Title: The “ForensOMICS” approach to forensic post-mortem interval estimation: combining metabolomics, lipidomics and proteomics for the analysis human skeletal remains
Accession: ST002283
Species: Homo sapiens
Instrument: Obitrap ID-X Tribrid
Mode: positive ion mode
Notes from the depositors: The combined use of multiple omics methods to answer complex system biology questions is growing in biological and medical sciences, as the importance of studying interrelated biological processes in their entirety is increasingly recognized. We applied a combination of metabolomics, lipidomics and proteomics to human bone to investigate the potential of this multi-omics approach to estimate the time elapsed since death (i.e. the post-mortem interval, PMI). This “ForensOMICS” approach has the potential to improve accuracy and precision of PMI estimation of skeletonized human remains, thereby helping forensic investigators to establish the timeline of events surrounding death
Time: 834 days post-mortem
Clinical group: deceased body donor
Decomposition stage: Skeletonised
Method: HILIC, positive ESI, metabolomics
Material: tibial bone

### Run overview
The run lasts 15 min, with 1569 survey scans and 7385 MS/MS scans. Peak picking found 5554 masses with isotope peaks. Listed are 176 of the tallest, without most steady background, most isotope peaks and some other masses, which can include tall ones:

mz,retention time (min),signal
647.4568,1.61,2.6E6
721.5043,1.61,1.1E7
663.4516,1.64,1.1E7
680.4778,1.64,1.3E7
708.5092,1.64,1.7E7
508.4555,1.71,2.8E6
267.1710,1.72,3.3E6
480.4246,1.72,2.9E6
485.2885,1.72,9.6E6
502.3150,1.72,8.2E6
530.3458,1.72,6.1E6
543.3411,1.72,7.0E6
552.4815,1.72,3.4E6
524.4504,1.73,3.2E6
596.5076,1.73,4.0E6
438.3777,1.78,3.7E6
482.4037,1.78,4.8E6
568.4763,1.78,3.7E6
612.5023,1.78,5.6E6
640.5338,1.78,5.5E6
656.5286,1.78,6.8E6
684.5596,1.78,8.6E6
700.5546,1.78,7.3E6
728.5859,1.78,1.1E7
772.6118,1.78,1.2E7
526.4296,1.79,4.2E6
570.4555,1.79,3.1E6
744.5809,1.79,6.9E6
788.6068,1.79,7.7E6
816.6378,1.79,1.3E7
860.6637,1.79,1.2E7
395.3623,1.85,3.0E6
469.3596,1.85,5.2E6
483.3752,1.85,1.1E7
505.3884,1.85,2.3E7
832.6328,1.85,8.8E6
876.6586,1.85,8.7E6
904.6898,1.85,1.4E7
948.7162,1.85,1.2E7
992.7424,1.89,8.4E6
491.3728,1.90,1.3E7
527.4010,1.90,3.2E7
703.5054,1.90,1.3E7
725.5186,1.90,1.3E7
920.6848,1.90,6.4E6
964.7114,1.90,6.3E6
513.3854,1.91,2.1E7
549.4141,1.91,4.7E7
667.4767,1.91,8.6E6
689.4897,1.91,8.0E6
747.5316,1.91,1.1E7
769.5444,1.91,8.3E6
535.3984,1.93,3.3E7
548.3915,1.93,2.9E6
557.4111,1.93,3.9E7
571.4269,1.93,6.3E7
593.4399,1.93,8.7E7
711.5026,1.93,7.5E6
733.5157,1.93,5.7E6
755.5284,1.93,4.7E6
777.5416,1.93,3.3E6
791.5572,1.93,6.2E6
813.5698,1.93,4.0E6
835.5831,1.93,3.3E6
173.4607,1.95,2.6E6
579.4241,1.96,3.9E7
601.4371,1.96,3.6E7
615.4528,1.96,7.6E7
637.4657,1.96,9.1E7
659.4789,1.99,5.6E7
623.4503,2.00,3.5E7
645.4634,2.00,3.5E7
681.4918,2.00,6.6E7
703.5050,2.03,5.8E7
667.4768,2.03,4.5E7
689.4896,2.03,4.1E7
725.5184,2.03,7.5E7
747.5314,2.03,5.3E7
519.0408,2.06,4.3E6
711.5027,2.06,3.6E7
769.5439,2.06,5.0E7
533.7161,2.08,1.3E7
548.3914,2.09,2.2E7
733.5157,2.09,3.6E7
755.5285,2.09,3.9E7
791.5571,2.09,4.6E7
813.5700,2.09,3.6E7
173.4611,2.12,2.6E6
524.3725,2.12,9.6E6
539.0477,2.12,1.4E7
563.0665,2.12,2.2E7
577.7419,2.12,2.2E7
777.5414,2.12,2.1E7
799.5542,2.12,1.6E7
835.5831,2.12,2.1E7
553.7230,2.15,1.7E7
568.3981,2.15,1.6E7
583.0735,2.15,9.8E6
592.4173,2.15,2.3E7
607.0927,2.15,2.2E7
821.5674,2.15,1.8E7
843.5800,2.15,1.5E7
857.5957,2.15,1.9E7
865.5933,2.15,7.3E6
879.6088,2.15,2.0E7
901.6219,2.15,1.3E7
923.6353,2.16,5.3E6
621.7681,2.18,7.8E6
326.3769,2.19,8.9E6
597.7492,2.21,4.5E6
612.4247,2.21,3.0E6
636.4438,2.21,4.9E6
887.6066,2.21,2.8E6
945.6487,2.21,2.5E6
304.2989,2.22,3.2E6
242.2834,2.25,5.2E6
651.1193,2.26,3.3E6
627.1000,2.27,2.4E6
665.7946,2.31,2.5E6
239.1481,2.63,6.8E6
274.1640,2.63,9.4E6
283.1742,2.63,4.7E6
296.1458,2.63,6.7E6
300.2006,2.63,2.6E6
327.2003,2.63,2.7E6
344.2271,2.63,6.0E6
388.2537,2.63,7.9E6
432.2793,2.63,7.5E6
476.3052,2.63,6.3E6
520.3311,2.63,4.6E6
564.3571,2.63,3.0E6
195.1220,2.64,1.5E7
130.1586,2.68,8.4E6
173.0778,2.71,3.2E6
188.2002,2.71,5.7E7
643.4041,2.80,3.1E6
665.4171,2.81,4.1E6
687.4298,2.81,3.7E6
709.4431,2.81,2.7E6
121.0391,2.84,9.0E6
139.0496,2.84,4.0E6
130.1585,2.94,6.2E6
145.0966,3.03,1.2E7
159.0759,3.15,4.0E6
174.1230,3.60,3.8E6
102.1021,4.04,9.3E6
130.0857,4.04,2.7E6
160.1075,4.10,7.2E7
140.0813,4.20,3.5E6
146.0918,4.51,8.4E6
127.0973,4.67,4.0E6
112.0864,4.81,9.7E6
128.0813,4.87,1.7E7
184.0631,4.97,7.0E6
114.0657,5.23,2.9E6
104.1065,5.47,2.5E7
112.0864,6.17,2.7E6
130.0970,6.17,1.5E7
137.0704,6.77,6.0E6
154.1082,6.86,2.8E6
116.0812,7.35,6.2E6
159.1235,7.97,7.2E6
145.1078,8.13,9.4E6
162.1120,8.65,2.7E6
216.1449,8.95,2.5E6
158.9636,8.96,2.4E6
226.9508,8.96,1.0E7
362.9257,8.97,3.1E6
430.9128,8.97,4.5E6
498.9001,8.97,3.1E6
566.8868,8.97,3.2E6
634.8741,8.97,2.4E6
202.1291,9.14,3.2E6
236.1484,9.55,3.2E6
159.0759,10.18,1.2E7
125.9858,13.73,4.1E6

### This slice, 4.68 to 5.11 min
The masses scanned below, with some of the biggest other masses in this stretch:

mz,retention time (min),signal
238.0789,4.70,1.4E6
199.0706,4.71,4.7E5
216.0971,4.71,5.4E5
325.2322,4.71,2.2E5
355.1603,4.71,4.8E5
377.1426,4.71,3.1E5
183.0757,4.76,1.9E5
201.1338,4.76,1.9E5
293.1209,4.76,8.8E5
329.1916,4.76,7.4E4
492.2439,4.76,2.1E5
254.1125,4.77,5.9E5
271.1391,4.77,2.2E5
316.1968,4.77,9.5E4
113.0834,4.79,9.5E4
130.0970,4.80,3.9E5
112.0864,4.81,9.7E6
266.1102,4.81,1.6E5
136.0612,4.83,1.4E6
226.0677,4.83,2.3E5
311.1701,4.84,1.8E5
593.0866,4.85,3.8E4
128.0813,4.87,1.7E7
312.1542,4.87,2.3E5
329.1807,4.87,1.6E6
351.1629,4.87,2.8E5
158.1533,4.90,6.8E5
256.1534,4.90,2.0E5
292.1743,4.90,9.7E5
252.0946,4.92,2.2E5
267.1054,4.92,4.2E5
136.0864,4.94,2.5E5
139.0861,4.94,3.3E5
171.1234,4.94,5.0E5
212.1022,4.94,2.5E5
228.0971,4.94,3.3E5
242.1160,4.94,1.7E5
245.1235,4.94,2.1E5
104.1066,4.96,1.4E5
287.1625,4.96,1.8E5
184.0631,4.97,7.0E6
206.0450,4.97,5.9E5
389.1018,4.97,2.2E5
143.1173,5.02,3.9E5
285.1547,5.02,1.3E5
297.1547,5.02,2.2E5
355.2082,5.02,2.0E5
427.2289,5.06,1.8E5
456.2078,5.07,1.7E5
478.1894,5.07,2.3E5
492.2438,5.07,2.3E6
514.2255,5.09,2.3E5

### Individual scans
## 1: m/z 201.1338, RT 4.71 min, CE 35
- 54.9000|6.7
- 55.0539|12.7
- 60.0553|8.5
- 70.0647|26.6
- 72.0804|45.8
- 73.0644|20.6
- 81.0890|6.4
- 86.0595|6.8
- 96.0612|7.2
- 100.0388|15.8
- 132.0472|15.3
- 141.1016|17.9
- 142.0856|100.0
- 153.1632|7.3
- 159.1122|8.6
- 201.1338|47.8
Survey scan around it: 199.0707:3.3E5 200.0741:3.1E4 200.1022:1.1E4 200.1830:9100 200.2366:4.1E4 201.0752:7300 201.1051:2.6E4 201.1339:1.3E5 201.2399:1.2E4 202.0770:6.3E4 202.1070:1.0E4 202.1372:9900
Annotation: Likely formula C8H16N4O2 ([M+H]+, ion C8H17N4O2+).
Chance of each structure for C8H16N4O2 [M+H]+:
- CC(=O)C(=O)NCCCCNC(=N)N (in silico): 0.19
- N=C(N)NCCCCNC(=O)C=CO (in silico): 0.03
- none of these: 0.78

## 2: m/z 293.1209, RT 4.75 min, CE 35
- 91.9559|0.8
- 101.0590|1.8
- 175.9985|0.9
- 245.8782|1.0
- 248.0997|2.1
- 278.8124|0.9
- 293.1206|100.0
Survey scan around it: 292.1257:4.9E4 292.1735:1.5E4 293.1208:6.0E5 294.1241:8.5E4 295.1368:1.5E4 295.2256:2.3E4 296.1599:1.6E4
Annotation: Mass differences fit CH3NO to 248.0997. Ion formula probably C11H18N4NaO4+. This scan alone may not settle the call.

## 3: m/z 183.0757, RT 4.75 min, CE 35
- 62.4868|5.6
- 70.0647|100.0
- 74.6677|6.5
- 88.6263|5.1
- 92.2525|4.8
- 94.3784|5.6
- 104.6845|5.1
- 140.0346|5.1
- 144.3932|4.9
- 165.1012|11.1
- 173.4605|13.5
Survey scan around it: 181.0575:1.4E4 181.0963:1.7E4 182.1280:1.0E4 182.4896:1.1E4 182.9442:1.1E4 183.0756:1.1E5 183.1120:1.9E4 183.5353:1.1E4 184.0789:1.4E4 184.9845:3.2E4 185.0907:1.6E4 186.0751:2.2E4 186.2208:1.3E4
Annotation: Likely formula C8H10N2O3 ([M+H]+, ion C8H11N2O3+).

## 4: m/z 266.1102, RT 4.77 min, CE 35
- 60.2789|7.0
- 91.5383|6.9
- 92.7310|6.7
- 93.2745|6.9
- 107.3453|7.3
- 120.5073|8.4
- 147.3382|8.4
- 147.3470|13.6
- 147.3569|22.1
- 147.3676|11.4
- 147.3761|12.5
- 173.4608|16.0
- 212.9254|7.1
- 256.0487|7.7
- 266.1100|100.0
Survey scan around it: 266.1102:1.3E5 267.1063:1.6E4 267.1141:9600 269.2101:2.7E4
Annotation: Composition C10H17N3NaO4+; not identified further. This ion alone may not settle the call.

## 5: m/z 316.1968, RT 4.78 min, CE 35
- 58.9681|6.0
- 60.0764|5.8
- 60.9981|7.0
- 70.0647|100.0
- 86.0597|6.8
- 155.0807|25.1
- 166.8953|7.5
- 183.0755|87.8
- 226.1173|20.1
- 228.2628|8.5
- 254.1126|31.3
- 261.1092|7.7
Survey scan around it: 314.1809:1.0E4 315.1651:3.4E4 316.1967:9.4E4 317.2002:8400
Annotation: No formula scored well. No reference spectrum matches.

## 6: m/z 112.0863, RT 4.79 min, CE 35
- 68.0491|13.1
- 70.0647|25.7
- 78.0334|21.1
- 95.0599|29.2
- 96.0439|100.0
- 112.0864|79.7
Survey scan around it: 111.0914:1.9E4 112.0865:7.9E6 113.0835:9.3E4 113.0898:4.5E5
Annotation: Mass differences fit NH3 to 95.0599. Likely formula C5H9N3 ([M+H]+, ion C5H10N3+).

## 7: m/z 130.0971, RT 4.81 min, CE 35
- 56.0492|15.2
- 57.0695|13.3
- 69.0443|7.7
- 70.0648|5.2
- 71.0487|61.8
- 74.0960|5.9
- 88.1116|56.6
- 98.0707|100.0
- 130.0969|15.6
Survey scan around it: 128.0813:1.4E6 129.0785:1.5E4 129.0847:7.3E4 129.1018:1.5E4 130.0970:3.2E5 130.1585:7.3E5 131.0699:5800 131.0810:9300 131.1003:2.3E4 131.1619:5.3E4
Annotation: Mass differences fit CH4O to 98.0707. Likely formula C5H11N3O ([M+H]+, ion C5H12N3O+). The spectrum may be mixed.
Chance of each structure for C5H11N3O [M+H]+:
- 5-(methoxymethyl)-4,5-dihydro-1H-imidazol-2-amine, COCC1CN=C(N)N1: 0.13
- 1-azido-4-methoxybutane, COCCCCN=[N+]=[N-]: 0.07
- none of these: 0.80

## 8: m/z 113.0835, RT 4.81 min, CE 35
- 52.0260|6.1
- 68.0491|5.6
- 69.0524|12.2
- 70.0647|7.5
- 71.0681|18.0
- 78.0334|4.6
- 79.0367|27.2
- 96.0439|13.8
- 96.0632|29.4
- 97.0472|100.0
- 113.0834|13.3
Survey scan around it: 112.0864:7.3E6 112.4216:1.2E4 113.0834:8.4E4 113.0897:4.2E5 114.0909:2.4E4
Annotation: No formula scored well. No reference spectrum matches. The spectrum may be mixed.

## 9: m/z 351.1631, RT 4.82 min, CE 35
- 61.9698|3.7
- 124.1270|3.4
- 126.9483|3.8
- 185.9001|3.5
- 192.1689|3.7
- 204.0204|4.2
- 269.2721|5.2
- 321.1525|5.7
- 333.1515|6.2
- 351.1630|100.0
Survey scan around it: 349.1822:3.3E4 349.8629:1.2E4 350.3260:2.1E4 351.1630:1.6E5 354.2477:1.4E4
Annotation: Mass differences fit H2O to 333.1515, CH2O to 321.1525. Composition C14H24N4NaO5+; not identified further. This ion alone may not settle the call.

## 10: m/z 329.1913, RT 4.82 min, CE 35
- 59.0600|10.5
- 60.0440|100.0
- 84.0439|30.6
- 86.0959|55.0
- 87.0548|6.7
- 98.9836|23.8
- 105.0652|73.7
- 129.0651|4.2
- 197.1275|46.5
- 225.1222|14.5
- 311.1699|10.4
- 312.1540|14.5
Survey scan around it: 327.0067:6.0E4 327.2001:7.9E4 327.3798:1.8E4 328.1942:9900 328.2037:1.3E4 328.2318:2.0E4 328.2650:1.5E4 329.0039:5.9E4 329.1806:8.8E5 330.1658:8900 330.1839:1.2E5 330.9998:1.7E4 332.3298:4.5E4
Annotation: No formula scored well. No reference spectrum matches. The spectrum may be mixed.

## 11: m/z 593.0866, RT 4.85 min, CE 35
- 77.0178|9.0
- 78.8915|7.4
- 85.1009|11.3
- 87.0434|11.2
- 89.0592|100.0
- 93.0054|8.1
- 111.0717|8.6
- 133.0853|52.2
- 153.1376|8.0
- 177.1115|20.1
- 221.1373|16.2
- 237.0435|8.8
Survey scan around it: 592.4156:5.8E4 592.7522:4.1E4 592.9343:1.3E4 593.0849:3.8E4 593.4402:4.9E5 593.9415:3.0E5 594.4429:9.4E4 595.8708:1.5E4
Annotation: Candidate ion formulas, none certain: C24H21N2O16+, score 0.29. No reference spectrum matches. The spectrum may be mixed.

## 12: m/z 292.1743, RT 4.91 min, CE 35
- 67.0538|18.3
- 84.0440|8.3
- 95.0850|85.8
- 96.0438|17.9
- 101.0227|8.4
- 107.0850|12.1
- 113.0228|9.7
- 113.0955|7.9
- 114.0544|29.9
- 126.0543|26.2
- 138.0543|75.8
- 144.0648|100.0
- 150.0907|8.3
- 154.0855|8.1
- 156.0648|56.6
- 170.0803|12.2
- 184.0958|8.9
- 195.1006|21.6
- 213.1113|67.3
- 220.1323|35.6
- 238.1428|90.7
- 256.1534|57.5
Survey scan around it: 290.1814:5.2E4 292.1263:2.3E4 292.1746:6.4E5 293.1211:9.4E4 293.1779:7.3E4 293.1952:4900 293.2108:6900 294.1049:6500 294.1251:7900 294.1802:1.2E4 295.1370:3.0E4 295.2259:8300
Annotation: Likely formula C13H25NO6 ([M+H]+, ion C13H26NO6+). Likely class: Organooxygen compounds.

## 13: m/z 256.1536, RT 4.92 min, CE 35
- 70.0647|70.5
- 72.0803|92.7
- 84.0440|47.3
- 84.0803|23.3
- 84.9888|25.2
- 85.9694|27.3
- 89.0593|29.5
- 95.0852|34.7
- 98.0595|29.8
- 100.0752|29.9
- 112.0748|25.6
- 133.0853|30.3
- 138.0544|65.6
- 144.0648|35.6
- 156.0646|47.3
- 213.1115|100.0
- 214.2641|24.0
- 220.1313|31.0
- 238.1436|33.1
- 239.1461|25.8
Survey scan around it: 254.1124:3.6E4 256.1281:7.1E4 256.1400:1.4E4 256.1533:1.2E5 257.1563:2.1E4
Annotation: Appears at about the same time as scan 12, and together they fit one molecule, C13H25NO6, as [M+H]+ there and [M+H-2H2O]+ here. That would make the ion C13H22NO4+.

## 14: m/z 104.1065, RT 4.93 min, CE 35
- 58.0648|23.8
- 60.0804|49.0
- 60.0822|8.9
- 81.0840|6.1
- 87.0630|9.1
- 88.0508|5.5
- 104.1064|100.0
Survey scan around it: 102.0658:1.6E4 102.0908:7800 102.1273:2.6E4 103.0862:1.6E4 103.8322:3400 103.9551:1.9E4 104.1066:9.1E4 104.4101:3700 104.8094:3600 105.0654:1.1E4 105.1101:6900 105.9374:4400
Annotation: Composition C5H14NO+; not identified further. Likely class: Organonitrogen compounds. Possibly formed in the source.

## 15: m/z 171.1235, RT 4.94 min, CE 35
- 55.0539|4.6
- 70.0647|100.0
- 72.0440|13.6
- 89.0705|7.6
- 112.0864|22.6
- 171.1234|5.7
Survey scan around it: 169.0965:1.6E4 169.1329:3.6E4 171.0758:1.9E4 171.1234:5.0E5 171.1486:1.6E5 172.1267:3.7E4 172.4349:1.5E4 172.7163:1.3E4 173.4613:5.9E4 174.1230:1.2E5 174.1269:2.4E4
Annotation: Likely formula C7H14N4O ([M+H]+, ion C7H15N4O+).
Chance of each structure for C7H14N4O [M+H]+:
- CC(=O)NC1CCCN1C(=N)N (in silico): 0.14
- CC(=O)NCCC1CN=C(N)N1: 0.06
- CNC(=O)C1CCCN1C(=N)N (in silico): 0.03
- N=C(N)N1CCCC1CC(N)=O (in silico): 0.03
- none of these: 0.74

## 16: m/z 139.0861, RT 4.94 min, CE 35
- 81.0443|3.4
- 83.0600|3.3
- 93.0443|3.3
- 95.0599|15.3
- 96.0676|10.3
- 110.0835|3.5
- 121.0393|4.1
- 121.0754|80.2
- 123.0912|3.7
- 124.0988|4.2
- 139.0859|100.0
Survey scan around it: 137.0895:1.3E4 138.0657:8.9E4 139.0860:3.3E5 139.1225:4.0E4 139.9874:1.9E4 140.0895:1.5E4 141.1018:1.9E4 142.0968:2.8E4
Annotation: Likely formula C7H10N2O ([M+H]+, ion C7H11N2O+).

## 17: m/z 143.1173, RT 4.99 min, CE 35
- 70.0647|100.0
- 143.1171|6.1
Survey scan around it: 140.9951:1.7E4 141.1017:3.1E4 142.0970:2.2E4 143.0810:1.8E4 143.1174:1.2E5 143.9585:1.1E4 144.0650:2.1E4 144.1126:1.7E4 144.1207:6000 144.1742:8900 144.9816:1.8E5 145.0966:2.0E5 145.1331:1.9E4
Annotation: Composition C7H15N2O+; not identified further.

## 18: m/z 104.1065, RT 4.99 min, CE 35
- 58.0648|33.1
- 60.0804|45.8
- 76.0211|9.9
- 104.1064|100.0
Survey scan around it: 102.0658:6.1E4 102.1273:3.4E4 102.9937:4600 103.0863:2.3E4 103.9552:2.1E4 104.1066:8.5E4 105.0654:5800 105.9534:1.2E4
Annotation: Composition C5H14NO+; not identified further. Likely class: Organonitrogen compounds. Possibly formed in the source.

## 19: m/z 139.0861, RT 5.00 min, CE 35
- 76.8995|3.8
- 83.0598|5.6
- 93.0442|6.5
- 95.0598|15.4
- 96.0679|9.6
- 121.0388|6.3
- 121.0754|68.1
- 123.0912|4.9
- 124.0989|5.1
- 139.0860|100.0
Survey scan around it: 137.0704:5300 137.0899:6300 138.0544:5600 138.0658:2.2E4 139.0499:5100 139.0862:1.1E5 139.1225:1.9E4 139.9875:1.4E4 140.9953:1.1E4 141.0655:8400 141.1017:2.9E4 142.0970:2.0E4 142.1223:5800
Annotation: Composition C7H11N2O+; not identified further.

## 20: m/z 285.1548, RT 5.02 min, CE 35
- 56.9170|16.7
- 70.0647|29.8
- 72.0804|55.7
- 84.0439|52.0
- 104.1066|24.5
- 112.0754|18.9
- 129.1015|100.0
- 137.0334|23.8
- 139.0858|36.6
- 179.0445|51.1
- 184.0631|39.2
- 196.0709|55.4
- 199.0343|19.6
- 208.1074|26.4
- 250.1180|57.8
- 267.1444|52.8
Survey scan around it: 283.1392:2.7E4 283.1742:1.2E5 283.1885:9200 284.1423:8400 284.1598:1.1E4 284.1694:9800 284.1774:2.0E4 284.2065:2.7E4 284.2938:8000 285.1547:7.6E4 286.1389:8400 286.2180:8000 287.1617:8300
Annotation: Composition C12H21N4O4+; not identified further.

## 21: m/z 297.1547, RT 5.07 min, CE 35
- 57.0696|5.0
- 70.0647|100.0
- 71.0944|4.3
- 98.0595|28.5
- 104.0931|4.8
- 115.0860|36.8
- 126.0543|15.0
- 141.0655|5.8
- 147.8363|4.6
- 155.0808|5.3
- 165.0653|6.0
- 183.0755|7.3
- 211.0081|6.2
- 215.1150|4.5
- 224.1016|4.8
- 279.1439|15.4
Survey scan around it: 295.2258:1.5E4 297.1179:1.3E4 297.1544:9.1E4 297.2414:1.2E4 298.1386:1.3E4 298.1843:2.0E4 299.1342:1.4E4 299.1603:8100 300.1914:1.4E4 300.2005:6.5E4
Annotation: Fragment formulas: 115.0860 C5H11N2O+, 70.0647 C4H8N+. Likely formula C13H20N4O4 ([M+H]+, ion C13H21N4O4+).
Chance of each structure for C13H20N4O4 [M+H]+:
- NC(=O)C1CCCN1C(=O)CNC(=O)C1CCCN1C=O (in silico): 0.13
- CC(NC(=O)C1CCC(=O)N1)C(=O)N1CCCC1C(N)=O: 0.04
- none of these: 0.83

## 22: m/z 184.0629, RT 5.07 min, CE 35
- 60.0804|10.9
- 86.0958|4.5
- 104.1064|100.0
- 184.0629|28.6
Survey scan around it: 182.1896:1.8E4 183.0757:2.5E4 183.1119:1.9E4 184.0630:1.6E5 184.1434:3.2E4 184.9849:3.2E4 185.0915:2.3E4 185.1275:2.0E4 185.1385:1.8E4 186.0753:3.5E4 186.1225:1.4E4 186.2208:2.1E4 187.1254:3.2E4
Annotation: Fragments: 104.1064 C5H14NO+, 86.0958 C5H12N+, 60.0804 C3H10N+. Composition C5H14NO4S+; not identified further. Likely class: Organic sulfuric acids and derivatives.

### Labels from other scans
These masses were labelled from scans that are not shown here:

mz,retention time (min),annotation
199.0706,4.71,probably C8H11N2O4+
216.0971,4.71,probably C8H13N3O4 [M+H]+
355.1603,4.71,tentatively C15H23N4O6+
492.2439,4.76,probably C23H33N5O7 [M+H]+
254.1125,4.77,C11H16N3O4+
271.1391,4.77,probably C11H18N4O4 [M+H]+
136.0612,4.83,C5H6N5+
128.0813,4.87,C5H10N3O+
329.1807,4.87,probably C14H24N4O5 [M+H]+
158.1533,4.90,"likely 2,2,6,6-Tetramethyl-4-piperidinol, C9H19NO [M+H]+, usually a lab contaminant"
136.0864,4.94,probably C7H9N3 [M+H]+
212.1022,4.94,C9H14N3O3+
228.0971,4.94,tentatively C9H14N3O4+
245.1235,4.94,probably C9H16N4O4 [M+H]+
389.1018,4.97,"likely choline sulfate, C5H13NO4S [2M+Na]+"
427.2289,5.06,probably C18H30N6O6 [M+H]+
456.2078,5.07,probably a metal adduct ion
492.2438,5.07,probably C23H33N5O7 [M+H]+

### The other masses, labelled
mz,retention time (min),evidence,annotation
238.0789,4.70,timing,probably [M+Na]+ of the molecule that gives 216.0971 (C8H13N3O4)
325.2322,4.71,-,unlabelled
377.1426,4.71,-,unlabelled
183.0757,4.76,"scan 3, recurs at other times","probably C8H10N2O3 [M+H]+ (perhaps background, or a peak's tail)"
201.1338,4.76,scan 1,probably C8H16N4O2 [M+H]+
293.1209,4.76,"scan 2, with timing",probably [M+Na]+ of the molecule that gives 271.1391 (C11H18N4O4)
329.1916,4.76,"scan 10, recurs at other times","unlabelled (perhaps background, or a peak's tail)"
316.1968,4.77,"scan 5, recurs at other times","unlabelled (perhaps background, or a peak's tail)"
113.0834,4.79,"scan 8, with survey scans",probably an isotope peak of 112.0864
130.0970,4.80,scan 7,probably C5H11N3O [M+H]+ (the spectrum may be mixed)
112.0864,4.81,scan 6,probably C5H9N3 [M+H]+
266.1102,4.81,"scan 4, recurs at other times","probably C10H17N3NaO4+ (perhaps background, or a peak's tail)"
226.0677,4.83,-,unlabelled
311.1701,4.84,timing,probably [M+H-H2O]+ of the molecule that gives 329.1807 (C14H24N4O5)
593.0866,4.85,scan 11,unlabelled
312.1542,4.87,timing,probably [M+H-NH3]+ of the molecule that gives 329.1807 (C14H24N4O5)
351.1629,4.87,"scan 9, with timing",probably [M+Na]+ of the molecule that gives 329.1807 (C14H24N4O5)
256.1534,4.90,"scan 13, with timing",probably [M+H-2H2O]+ of the molecule that gives 292.1743 (C13H25NO6)
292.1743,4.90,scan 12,probably C13H25NO6 [M+H]+
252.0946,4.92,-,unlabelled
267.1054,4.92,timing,probably [M+Na]+ of the molecule that gives 245.1235 (C9H16N4O4)
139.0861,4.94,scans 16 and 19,probably C7H10N2O [M+H]+
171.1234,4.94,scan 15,probably C7H14N4O [M+H]+
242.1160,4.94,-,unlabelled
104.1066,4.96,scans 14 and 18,C5H14NO+
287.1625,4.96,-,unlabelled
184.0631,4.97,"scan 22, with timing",probably [M+H]+ of the molecule that gives 389.1018 (likely choline sulfate)
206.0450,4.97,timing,probably [M+Na]+ of the molecule that gives 389.1018 (likely choline sulfate)
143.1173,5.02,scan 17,C7H15N2O+
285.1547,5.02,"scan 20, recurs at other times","C12H21N4O4+ (perhaps background, or a peak's tail)"
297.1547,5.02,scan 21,probably C13H20N4O4 [M+H]+
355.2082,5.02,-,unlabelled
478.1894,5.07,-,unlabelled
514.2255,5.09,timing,probably [M+Na]+ of the molecule that gives 492.2438 (C23H33N5O7)

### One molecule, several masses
- At 4.71 min, 2 masses probably come from one molecule, C8H13N3O4: 216.0971 [M+H]+ and 238.0789 [M+Na]+.
- At 4.77 min, 2 masses probably come from one molecule, C11H18N4O4: 271.1391 [M+H]+ and 293.1209 [M+Na]+.
- At 4.87 min, 4 masses probably come from one molecule, C14H24N4O5: 329.1807 [M+H]+, 351.1629 [M+Na]+, 311.1701 [M+H-H2O]+ and 312.1542 [M+H-NH3]+.
- At 4.90 min, 2 masses probably come from one molecule, C13H25NO6: 292.1743 [M+H]+ and 256.1534 [M+H-2H2O]+.
- At 4.94 min, 2 masses probably come from one molecule, C9H16N4O4: 245.1235 [M+H]+ and 267.1054 [M+Na]+.
- At 4.97 min, 3 masses probably come from one molecule, likely choline sulfate (C5H13NO4S): 389.1018 [2M+Na]+, 184.0631 [M+H]+ and 206.0450 [M+Na]+.
- At 5.07 min, 2 masses probably come from one molecule, C23H33N5O7: 492.2438 [M+H]+ and 514.2255 [M+Na]+.